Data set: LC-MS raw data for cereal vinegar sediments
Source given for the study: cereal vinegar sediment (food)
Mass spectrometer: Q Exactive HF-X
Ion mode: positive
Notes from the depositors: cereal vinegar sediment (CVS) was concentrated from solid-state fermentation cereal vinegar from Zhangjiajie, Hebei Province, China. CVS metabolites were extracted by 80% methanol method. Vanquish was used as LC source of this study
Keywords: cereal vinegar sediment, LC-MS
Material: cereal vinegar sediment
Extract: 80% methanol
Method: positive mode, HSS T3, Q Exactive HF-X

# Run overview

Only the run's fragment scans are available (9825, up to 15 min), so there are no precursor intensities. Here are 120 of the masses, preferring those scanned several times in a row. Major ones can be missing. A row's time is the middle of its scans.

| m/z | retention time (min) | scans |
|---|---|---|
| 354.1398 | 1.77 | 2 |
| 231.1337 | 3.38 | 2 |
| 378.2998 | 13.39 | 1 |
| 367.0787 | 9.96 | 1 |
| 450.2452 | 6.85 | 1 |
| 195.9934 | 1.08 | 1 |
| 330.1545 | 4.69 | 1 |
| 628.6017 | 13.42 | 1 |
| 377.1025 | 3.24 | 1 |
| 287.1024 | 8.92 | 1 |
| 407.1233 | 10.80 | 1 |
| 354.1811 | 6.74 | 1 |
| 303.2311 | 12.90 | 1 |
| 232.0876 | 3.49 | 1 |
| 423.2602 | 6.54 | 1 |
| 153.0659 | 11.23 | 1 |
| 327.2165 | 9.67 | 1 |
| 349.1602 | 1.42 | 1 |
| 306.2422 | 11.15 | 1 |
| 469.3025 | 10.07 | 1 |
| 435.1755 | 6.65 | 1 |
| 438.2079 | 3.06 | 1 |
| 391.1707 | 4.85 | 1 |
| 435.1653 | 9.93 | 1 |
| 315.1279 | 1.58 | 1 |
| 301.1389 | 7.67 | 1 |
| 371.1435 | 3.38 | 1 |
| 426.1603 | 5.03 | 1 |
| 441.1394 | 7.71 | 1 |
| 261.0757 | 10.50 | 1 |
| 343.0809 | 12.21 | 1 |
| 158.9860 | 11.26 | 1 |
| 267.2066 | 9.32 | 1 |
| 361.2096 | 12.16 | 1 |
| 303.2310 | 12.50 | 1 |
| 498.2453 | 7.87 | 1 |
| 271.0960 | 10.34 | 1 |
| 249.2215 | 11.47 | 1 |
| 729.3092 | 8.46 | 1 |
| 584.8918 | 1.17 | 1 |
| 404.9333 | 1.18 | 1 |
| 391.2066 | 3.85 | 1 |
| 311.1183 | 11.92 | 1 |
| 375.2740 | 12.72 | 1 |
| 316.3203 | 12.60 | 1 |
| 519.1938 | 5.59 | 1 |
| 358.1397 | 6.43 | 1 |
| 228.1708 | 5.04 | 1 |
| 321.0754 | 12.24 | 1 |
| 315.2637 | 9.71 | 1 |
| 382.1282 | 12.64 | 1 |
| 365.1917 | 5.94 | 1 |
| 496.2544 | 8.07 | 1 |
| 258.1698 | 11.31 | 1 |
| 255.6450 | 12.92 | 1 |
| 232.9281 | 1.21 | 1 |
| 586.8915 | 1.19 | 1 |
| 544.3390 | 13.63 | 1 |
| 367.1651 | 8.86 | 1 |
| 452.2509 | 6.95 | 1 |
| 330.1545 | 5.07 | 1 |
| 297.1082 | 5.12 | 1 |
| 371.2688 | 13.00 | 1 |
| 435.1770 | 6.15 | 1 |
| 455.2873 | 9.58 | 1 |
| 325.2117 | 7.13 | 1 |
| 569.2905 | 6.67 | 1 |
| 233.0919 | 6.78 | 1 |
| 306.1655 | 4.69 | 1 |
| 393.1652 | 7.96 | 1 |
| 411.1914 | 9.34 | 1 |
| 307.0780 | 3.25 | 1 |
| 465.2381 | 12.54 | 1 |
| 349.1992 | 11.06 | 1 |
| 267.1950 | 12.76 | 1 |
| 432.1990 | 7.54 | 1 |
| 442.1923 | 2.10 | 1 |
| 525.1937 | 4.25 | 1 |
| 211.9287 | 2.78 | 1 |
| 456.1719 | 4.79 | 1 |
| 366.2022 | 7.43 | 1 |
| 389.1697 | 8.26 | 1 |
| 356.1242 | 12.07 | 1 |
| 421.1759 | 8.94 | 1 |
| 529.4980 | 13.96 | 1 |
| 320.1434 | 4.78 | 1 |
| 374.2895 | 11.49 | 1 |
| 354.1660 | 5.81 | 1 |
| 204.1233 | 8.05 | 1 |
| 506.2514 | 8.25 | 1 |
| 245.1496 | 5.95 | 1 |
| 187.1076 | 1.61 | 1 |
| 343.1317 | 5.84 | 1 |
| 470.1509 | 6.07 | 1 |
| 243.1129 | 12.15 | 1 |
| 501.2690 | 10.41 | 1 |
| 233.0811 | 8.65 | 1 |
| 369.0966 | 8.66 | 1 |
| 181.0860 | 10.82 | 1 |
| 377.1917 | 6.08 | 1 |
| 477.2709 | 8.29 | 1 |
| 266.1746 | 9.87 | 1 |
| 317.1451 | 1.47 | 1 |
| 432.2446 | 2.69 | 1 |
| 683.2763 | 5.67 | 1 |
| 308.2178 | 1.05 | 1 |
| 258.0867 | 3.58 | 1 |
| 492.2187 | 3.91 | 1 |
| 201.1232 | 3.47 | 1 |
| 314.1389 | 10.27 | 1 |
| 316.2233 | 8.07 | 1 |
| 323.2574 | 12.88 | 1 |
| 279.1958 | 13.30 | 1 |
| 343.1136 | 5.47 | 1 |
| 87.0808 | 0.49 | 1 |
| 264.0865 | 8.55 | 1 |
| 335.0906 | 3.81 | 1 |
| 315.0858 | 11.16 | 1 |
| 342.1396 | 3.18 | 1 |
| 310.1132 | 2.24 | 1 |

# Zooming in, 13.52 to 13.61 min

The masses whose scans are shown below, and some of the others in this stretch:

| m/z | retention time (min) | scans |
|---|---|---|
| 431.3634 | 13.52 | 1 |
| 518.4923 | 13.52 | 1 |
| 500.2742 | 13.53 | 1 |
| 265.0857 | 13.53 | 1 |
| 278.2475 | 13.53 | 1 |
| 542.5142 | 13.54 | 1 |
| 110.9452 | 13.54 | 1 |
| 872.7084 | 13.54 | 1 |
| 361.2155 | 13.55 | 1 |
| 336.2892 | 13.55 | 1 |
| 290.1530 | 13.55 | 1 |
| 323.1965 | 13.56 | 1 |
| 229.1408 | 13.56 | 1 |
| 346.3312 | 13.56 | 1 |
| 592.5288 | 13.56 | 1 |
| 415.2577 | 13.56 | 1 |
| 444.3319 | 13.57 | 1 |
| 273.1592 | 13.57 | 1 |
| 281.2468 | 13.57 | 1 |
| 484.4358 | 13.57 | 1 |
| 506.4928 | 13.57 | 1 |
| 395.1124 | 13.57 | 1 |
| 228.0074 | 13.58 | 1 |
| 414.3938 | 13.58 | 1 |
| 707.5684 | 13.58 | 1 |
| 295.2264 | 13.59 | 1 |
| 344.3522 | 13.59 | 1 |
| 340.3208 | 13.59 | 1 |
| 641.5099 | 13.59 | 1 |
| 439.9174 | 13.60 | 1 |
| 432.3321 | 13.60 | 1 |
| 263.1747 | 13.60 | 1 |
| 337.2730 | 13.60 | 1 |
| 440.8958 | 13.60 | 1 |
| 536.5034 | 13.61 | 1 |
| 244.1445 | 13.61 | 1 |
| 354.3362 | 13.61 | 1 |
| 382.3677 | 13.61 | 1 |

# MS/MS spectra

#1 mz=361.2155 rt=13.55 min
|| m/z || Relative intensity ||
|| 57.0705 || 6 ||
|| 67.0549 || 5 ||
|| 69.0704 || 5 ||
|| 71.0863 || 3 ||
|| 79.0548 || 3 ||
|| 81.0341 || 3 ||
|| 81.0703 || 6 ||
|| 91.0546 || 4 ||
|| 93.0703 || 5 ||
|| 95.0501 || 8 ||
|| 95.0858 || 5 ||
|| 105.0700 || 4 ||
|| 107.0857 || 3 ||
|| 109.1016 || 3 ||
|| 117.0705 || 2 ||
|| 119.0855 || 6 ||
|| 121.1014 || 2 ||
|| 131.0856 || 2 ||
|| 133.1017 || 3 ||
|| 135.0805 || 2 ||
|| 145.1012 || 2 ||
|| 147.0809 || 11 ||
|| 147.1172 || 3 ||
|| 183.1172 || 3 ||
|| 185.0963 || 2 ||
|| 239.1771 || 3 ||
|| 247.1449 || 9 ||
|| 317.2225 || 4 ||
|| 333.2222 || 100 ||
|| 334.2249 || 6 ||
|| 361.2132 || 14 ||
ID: Losses from the precursor: CO to 333.2222. Ranked ion formulas (unconfirmed): C25H29O2+ 0.64; C17H33N2O4S+ 0.36. Under C25H29O2+: assigned product ions: 333.2222 C24H29O+, 147.0809 C10H11O+, 119.0855 C9H11+, 95.0858 C7H11+, 95.0501 C6H7O+, 93.0703 C7H9+, 91.0546 C7H7+, 81.0703 C6H9+, 69.0704 C5H9+, 67.0549 C5H7+, 57.0705 C4H9+. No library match.

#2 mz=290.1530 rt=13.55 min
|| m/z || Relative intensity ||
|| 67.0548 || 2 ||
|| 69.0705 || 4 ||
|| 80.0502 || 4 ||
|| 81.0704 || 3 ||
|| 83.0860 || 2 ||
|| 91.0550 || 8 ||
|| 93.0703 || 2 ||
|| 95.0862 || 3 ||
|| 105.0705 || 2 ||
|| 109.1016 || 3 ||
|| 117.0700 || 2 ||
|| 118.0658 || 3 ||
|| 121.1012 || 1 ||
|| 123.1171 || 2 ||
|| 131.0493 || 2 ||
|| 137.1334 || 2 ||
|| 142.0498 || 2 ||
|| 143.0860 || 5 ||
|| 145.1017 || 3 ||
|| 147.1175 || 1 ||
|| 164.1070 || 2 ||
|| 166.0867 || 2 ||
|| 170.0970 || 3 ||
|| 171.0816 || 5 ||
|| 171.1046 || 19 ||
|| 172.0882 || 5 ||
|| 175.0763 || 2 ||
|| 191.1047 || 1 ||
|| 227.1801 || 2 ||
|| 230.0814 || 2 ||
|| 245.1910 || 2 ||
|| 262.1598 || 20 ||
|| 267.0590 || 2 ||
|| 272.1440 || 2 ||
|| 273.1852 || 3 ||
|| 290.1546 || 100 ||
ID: Losses from the precursor: CO to 262.1598. Ranked ion formulas (unconfirmed): C20H20NO+ 0.75; C12H24N3O3S+ 0.10. The first would be C20H19NO as [M+H]+. Under C20H20NO+: assigned product ions: 272.1440 C20H18N+, 262.1598 C19H20N+, 171.0816 C12H11O+, 170.0970 C12H12N+, 164.1070 C10H14NO+, 147.1175 C11H15+, 145.1017 C11H13+, 143.0860 C11H11+, 131.0493 C9H7O+, 121.1012 C9H13+, 118.0658 C8H8N+, 117.0700 C9H9+, 109.1016 C8H13+, 105.0705 C8H9+, 95.0862 C7H11+, 93.0703 C7H9+, 91.0550 C7H7+, 83.0860 C6H11+, 81.0704 C6H9+, 80.0502 C5H6N+, 69.0705 C5H9+, 67.0548 C5H7+. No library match.

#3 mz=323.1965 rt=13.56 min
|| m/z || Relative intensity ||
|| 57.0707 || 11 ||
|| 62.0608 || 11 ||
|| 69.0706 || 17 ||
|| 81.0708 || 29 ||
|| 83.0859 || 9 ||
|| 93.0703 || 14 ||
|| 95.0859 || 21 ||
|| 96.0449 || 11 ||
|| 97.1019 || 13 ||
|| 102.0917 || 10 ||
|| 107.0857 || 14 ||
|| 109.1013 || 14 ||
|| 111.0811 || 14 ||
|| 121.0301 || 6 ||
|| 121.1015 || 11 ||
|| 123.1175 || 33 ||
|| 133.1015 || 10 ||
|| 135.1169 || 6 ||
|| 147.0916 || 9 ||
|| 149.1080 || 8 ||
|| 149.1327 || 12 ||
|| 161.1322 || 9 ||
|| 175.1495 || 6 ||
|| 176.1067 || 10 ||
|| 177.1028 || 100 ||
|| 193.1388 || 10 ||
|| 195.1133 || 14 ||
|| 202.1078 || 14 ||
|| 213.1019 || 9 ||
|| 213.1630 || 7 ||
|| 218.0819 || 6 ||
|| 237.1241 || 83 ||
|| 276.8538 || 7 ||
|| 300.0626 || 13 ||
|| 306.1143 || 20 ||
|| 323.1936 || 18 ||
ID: Best ion formula, uncertain: C17H27N2O4+. This spectrum alone may not be enough to confirm it. Estimated probability 0.52.
Annotated peaks: m/z 57.0707 C4H9+ | m/z 62.0608 C2H8NO+ | m/z 69.0706 C5H9+ | m/z 81.0708 C6H9+ | m/z 83.0859 C6H11+ | m/z 93.0703 C7H9+ | m/z 95.0859 C7H11+ | m/z 96.0449 C5H6NO+ | m/z 97.1019 C7H13+ | m/z 102.0917 C5H12NO+ | m/z 107.0857 C8H11+ | m/z 109.1013 C8H13+ | m/z 111.0811 C7H11O+ | m/z 121.1015 C9H13+ | m/z 123.1175 C9H15+ | m/z 133.1015 C10H13+ (C7H14N2O4 lost) | m/z 135.1169 C10H15+ (C7H12N2O4 lost) | m/z 147.0916 C9H11N2+ (C8H16O4 lost) | m/z 149.1080 C9H13N2+ (C8H14O4 lost) | m/z 149.1327 C11H17+ (C6H10N2O4 lost) | m/z 175.1495 C13H19+ (C4H8N2O4 lost) | m/z 177.1028 C10H13N2O+ (C7H14O3 lost) | m/z 195.1133 C10H15N2O2+ (C7H12O2 lost) | m/z 202.1078 C9H16NO4+ (C8H11N lost) | m/z 237.1241 C12H17N2O3+ (C5H10O lost)

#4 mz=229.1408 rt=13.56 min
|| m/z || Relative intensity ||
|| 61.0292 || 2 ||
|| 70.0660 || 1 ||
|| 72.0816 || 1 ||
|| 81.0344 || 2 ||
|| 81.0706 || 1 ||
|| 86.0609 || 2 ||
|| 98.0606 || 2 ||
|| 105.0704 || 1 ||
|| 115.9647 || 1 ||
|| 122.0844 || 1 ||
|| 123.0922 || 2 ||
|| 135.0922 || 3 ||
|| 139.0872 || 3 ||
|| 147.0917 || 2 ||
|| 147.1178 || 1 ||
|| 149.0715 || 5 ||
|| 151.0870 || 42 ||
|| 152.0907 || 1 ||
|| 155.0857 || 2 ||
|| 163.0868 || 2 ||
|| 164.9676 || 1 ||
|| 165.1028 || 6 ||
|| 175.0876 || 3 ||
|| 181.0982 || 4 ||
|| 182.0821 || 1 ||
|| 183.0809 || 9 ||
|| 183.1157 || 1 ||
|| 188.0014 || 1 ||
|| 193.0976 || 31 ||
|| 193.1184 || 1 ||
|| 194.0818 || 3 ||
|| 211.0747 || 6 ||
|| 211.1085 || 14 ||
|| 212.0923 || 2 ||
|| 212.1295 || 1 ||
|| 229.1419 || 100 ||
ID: By mass alone: 147.0917 C9H11N2+. No confident formula. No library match.

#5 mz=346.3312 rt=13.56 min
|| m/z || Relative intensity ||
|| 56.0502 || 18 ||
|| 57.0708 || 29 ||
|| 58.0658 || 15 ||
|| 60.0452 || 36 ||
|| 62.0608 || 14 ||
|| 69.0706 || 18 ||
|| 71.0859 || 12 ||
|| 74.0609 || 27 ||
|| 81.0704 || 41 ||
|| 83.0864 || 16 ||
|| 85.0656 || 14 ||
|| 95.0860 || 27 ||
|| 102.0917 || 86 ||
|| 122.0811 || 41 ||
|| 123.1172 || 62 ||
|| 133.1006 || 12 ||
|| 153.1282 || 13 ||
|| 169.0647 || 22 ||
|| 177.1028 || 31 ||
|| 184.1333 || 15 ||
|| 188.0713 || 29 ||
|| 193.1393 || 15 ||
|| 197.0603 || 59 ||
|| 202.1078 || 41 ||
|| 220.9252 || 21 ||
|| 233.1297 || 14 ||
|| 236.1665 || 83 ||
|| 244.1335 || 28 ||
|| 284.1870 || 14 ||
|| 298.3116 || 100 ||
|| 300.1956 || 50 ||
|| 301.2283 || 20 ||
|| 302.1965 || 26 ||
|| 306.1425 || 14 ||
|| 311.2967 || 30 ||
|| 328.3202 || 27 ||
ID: Losses from the precursor: H2O + NH3 to 311.2967. By mass alone: 123.1172 C9H15+, 122.0811 C4H12NO3+, 102.0917 C5H12NO+, 95.0860 C7H11+, 85.0656 C5H9O+, 83.0864 C6H11+, 81.0704 C6H9+, 74.0609 C3H8NO+, 71.0859 C5H11+, 69.0706 C5H9+, 62.0608 C2H8NO+, 60.0452 C2H6NO+, 58.0658 C3H8N+, 56.0502 C3H6N+. No confident formula. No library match.

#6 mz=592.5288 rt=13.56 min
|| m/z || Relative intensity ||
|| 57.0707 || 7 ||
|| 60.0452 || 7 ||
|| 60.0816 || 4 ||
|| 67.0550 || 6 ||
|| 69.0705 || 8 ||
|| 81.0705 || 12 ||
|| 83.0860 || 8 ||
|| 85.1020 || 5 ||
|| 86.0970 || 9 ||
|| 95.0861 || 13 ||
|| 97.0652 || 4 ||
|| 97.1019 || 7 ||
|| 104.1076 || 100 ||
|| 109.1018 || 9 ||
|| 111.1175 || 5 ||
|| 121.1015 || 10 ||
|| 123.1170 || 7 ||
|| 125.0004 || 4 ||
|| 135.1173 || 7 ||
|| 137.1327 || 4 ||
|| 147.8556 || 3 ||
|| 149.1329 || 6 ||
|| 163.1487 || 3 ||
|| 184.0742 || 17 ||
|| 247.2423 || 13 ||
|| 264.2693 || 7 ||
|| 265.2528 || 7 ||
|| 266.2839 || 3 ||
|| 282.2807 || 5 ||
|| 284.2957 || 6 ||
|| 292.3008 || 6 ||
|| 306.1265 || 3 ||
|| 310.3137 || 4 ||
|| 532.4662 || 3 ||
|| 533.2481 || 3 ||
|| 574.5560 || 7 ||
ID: Best ion formula, uncertain: C37H70NO4+. Another ion of the same compound would help confirm this. Estimated probability 0.90.
Annotated peaks: m/z 57.0707 C4H9+ | m/z 67.0550 C5H7+ | m/z 69.0705 C5H9+ | m/z 81.0705 C6H9+ | m/z 83.0860 C6H11+ | m/z 85.1020 C6H13+ | m/z 95.0861 C7H11+ | m/z 97.1019 C7H13+ | m/z 109.1018 C8H13+ | m/z 111.1175 C8H15+ | m/z 121.1015 C9H13+ | m/z 123.1170 C9H15+ | m/z 135.1173 C10H15+ | m/z 137.1327 C10H17+ | m/z 149.1329 C11H17+ | m/z 247.2423 C18H31+ | m/z 264.2693 C18H34N+ | m/z 265.2528 C18H33O+ | m/z 282.2807 C18H36NO+ | m/z 284.2957 C18H38NO+ | m/z 292.3008 C20H38N+

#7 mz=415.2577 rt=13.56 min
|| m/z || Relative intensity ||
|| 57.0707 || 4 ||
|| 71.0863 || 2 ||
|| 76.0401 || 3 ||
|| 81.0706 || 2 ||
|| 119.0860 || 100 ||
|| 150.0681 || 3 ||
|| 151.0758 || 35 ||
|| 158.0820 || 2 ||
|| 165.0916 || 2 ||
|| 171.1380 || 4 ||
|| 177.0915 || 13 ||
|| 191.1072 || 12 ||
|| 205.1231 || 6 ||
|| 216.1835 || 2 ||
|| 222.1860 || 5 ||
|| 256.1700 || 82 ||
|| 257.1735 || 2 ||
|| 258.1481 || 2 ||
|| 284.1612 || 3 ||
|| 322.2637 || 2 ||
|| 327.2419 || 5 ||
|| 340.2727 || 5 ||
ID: By mass alone: 119.0860 C9H11+. Ranked ion formulas (unconfirmed): C24H35N2O4+ 0.09. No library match.

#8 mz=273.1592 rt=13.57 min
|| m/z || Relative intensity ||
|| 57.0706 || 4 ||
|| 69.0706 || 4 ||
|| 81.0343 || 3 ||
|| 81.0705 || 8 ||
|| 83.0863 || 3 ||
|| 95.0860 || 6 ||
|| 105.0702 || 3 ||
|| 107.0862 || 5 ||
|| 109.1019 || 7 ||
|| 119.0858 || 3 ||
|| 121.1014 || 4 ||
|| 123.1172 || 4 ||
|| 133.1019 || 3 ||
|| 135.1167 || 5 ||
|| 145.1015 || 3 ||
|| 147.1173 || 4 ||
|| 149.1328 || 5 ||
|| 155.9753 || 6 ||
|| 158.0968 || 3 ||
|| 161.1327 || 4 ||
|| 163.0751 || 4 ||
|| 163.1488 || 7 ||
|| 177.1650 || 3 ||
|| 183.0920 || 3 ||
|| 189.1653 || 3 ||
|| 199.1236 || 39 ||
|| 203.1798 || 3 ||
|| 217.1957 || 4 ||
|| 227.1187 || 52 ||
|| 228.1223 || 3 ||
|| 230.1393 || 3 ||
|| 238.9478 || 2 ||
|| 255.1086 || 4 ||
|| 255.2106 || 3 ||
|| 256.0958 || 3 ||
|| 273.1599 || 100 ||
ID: Best ion formula, uncertain: C16H21N2O2+. Estimated probability 0.74.
Annotated peaks: m/z 57.0706 C4H9+ | m/z 69.0706 C5H9+ | m/z 81.0343 C5H5O+ (C11H16N2O lost) | m/z 81.0705 C6H9+ (C10H12N2O2 lost) | m/z 83.0863 C6H11+ (C10H10N2O2 lost) | m/z 95.0860 C7H11+ (C9H10N2O2 lost) | m/z 105.0702 C8H9+ (C8H12N2O2 lost) | m/z 107.0862 C8H11+ (C8H10N2O2 lost) | m/z 109.1019 C8H13+ (C8H8N2O2 lost) | m/z 119.0858 C9H11+ (C7H10N2O2 lost) | m/z 121.1014 C9H13+ (C7H8N2O2 lost) | m/z 123.1172 C9H15+ (C7H6N2O2 lost) | m/z 133.1019 C10H13+ (C6H8N2O2 lost) | m/z 135.1167 C10H15+ (C6H6N2O2 lost) | m/z 145.1015 C11H13+ (C5H8N2O2 lost) | m/z 147.1173 C11H15+ (C5H6N2O2 lost) | m/z 149.1328 C11H17+ (C5H4N2O2 lost) | m/z 158.0968 C11H12N+ (C5H9NO2 lost) | m/z 161.1327 C12H17+ (C4H4N2O2 lost) | m/z 163.0751 C10H11O2+ (C6H10N2 lost) | m/z 163.1488 C12H19+ (C4H2N2O2 lost) | m/z 177.1650 C13H21+ (C3N2O2 lost) | m/z 183.0920 C12H11N2+ (C4H10O2 lost) | m/z 189.1653 C14H21+ (C2N2O2 lost) | m/z 199.1236 C13H15N2+ (C3H6O2 lost) | m/z 227.1187 C14H15N2O+ (C2H6O lost) | m/z 273.1599 precursor

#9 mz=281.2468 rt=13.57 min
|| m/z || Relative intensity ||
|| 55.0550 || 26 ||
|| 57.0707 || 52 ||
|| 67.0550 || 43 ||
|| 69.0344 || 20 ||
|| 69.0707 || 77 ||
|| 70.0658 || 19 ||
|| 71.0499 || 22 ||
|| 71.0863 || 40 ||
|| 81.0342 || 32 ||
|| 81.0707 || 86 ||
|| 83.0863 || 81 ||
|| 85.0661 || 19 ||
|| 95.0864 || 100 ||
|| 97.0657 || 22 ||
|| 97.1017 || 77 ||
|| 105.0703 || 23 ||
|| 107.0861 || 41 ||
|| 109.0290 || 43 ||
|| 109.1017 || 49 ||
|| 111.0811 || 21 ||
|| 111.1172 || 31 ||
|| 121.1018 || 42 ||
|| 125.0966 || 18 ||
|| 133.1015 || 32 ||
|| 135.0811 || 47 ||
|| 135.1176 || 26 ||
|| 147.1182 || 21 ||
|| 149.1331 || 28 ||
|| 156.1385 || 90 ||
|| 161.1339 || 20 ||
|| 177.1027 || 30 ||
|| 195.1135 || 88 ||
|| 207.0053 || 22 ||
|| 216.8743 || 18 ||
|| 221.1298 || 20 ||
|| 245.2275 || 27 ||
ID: Losses from the precursor: 2 H2O to 245.2275. By mass alone: 149.1331 C11H17+, 135.1176 C10H15+, 125.0966 C8H13O+, 121.1018 C9H13+, 111.1172 C8H15+, 111.0811 C7H11O+, 109.1017 C8H13+, 107.0861 C8H11+, 97.1017 C7H13+, 97.0657 C6H9O+, 95.0864 C7H11+, 83.0863 C6H11+, 81.0707 C6H9+, 81.0342 C5H5O+, 71.0863 C5H11+, 71.0499 C4H7O+, 70.0658 C4H8N+, 69.0707 C5H9+, 69.0344 C4H5O+, 67.0550 C5H7+, 57.0707 C4H9+, 55.0550 C4H7+. Often a marker: 70.0658 (proline immonium); isomers are possible. No confident formula. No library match.

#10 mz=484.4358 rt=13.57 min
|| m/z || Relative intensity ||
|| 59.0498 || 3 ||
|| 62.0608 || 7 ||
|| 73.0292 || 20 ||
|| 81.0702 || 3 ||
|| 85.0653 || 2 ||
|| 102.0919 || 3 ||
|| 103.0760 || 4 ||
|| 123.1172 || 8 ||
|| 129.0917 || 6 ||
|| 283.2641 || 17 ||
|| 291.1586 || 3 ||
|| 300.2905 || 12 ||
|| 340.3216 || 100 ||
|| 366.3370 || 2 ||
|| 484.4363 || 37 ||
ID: Ion formula C29H58NO4+; adduct and structure open. Estimated probability 0.92.
Annotated peaks: m/z 62.0608 C2H8NO+ | m/z 73.0292 C3H5O2+ | m/z 123.1172 C9H15+ | m/z 129.0917 C7H13O2+ | m/z 283.2641 C18H35O2+ | m/z 300.2905 C18H38NO2+ (C11H20O2 lost) | m/z 340.3216 C21H42NO2+ (C8H16O2 lost) | m/z 484.4363 precursor

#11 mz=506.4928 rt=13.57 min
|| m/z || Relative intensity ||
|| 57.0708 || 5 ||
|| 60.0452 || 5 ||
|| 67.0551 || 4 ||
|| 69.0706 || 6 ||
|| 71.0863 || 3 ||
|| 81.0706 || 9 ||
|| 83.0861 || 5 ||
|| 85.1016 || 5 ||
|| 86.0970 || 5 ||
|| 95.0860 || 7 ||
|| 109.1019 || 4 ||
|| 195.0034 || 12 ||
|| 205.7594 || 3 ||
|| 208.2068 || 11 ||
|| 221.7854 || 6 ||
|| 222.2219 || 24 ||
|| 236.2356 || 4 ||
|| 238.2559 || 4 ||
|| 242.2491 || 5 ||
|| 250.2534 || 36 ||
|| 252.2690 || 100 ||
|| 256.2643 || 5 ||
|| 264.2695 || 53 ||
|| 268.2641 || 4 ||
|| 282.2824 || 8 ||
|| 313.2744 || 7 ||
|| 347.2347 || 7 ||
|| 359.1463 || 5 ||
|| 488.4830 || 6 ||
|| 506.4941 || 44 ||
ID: Ion formula C33H64NO2+; adduct and structure open. Estimated probability 1.00. Class: Sphingolipids.
Annotated peaks: m/z 57.0708 C4H9+ | m/z 60.0452 C2H6NO+ | m/z 67.0551 C5H7+ | m/z 69.0706 C5H9+ | m/z 81.0706 C6H9+ | m/z 83.0861 C6H11+ | m/z 85.1016 C6H13+ | m/z 86.0970 C5H12N+ | m/z 95.0860 C7H11+ | m/z 208.2068 C14H26N+ | m/z 222.2219 C15H28N+ | m/z 242.2491 C15H32NO+ | m/z 250.2534 C17H32N+ | m/z 252.2690 C17H34N+ | m/z 256.2643 C16H34NO+ | m/z 264.2695 C18H34N+ | m/z 268.2641 C17H34NO+ | m/z 488.4830 C33H62NO+ (H2O lost) | m/z 506.4941 precursor

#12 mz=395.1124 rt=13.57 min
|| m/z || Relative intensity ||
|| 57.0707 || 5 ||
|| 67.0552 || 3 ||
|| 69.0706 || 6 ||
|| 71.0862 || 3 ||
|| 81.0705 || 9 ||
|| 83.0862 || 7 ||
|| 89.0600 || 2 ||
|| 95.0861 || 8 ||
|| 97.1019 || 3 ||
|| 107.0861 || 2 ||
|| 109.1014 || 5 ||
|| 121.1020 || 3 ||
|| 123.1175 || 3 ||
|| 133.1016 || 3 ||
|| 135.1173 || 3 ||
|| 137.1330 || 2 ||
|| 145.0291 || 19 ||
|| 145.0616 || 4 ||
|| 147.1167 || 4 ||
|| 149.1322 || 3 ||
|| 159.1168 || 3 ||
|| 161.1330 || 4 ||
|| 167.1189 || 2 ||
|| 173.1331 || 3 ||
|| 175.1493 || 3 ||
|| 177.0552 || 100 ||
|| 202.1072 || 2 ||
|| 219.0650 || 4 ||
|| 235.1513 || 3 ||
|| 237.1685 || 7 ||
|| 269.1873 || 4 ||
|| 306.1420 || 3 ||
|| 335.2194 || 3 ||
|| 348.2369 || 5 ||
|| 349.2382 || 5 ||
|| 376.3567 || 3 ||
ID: Best ion formula, uncertain: C22H19O7+. Estimated probability 0.57.
Annotated peaks: m/z 57.0707 C4H9+ | m/z 69.0706 C5H9+ | m/z 81.0705 C6H9+ | m/z 83.0862 C6H11+ | m/z 95.0861 C7H11+ | m/z 145.0291 C9H5O2+ | m/z 177.0552 C10H9O3+

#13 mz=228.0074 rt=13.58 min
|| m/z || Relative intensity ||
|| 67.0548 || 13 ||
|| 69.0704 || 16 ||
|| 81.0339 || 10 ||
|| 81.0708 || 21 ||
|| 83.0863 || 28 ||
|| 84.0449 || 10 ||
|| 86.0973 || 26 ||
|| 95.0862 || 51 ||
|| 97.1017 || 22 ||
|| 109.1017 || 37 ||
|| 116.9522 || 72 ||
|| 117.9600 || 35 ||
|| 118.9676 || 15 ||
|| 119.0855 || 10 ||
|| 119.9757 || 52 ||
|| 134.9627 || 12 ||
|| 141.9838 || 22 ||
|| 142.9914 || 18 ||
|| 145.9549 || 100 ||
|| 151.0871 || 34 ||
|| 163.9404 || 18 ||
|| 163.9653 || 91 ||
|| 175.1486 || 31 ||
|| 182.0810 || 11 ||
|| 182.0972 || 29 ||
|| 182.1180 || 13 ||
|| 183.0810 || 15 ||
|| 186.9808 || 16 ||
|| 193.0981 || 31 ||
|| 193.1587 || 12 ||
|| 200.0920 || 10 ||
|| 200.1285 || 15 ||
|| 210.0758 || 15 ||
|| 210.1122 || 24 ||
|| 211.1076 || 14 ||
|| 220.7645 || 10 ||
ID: By mass alone: 84.0449 C4H6NO+, 81.0339 C5H5O+. No confident formula. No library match.

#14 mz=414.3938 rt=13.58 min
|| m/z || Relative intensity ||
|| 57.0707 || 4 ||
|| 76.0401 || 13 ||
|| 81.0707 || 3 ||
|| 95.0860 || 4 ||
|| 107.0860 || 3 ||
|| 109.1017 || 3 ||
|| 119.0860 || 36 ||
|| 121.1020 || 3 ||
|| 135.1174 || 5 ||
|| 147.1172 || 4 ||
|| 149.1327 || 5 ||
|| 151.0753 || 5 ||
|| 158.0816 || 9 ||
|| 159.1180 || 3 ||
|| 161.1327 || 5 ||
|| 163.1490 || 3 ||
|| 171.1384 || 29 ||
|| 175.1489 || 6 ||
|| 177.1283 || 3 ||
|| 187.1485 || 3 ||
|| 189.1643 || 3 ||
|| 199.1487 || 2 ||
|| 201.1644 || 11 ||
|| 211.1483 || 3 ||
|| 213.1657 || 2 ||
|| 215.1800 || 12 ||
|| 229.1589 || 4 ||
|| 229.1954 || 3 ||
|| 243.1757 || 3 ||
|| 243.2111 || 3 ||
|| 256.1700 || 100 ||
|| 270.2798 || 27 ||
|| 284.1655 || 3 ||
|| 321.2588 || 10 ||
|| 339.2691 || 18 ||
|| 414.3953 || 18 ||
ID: By mass alone: 161.1327 C12H17+, 158.0816 C7H12NO3+, 119.0860 C9H11+, 76.0401 C2H6NO2+. No confident formula. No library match.

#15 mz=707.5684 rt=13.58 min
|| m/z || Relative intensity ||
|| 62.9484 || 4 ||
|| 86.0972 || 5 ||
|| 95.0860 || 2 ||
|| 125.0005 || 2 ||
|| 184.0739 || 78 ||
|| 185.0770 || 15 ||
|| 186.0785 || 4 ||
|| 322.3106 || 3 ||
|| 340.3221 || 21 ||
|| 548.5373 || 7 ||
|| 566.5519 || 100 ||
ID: Ion formula C38H80N2O7P+; adduct and structure open. Estimated probability 0.92.
Annotated peaks: m/z 86.0972 C5H12N+ | m/z 184.0739 C5H15NO4P+ | m/z 340.3221 C21H42NO2+ | m/z 566.5519 C36H72NO3+ (C2H8NO4P lost)

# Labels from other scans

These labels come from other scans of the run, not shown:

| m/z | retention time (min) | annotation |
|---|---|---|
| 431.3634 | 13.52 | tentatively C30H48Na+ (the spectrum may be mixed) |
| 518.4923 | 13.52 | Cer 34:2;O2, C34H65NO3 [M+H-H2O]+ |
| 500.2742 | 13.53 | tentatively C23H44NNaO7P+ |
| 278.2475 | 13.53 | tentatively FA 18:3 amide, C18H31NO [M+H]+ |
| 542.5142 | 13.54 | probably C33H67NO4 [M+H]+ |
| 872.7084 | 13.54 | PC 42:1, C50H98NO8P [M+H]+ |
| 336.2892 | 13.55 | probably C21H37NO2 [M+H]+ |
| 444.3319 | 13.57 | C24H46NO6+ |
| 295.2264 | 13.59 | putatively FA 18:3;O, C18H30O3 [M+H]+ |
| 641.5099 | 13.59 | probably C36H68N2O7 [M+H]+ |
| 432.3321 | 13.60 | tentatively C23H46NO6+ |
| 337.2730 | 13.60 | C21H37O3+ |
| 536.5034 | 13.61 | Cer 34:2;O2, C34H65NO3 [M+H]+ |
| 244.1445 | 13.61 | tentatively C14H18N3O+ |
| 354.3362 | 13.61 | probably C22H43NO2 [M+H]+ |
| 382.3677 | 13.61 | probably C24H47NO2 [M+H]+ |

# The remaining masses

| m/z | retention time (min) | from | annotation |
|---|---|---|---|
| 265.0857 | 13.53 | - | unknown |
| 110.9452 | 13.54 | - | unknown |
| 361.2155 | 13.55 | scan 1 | unknown |
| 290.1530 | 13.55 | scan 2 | unknown |
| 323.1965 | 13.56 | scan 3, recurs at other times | tentatively C17H27N2O4+ (perhaps background, or a peak's tail) |
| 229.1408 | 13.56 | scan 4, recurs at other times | unknown (perhaps background, or a peak's tail) |
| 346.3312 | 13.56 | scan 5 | unknown |
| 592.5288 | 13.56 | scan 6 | tentatively C37H70NO4+ |
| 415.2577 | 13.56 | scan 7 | unknown |
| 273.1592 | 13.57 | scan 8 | tentatively C16H21N2O2+ |
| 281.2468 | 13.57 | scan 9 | unknown |
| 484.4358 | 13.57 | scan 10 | C29H58NO4+ |
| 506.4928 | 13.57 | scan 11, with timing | probably [M+H-2H2O]+ of the molecule that gives 542.5142 (C33H67NO4) |
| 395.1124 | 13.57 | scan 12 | tentatively C22H19O7+ |
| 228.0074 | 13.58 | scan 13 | unknown |
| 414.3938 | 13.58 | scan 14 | unknown |
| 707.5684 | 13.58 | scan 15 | C38H80N2O7P+ |
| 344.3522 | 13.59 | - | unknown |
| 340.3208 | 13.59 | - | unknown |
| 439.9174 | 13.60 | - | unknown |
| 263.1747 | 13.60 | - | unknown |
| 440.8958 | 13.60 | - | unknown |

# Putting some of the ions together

- At 13.54 min, 2 masses probably come from one molecule, C33H67NO4: 542.5142 [M+H]+ and 506.4928 [M+H-2H2O]+.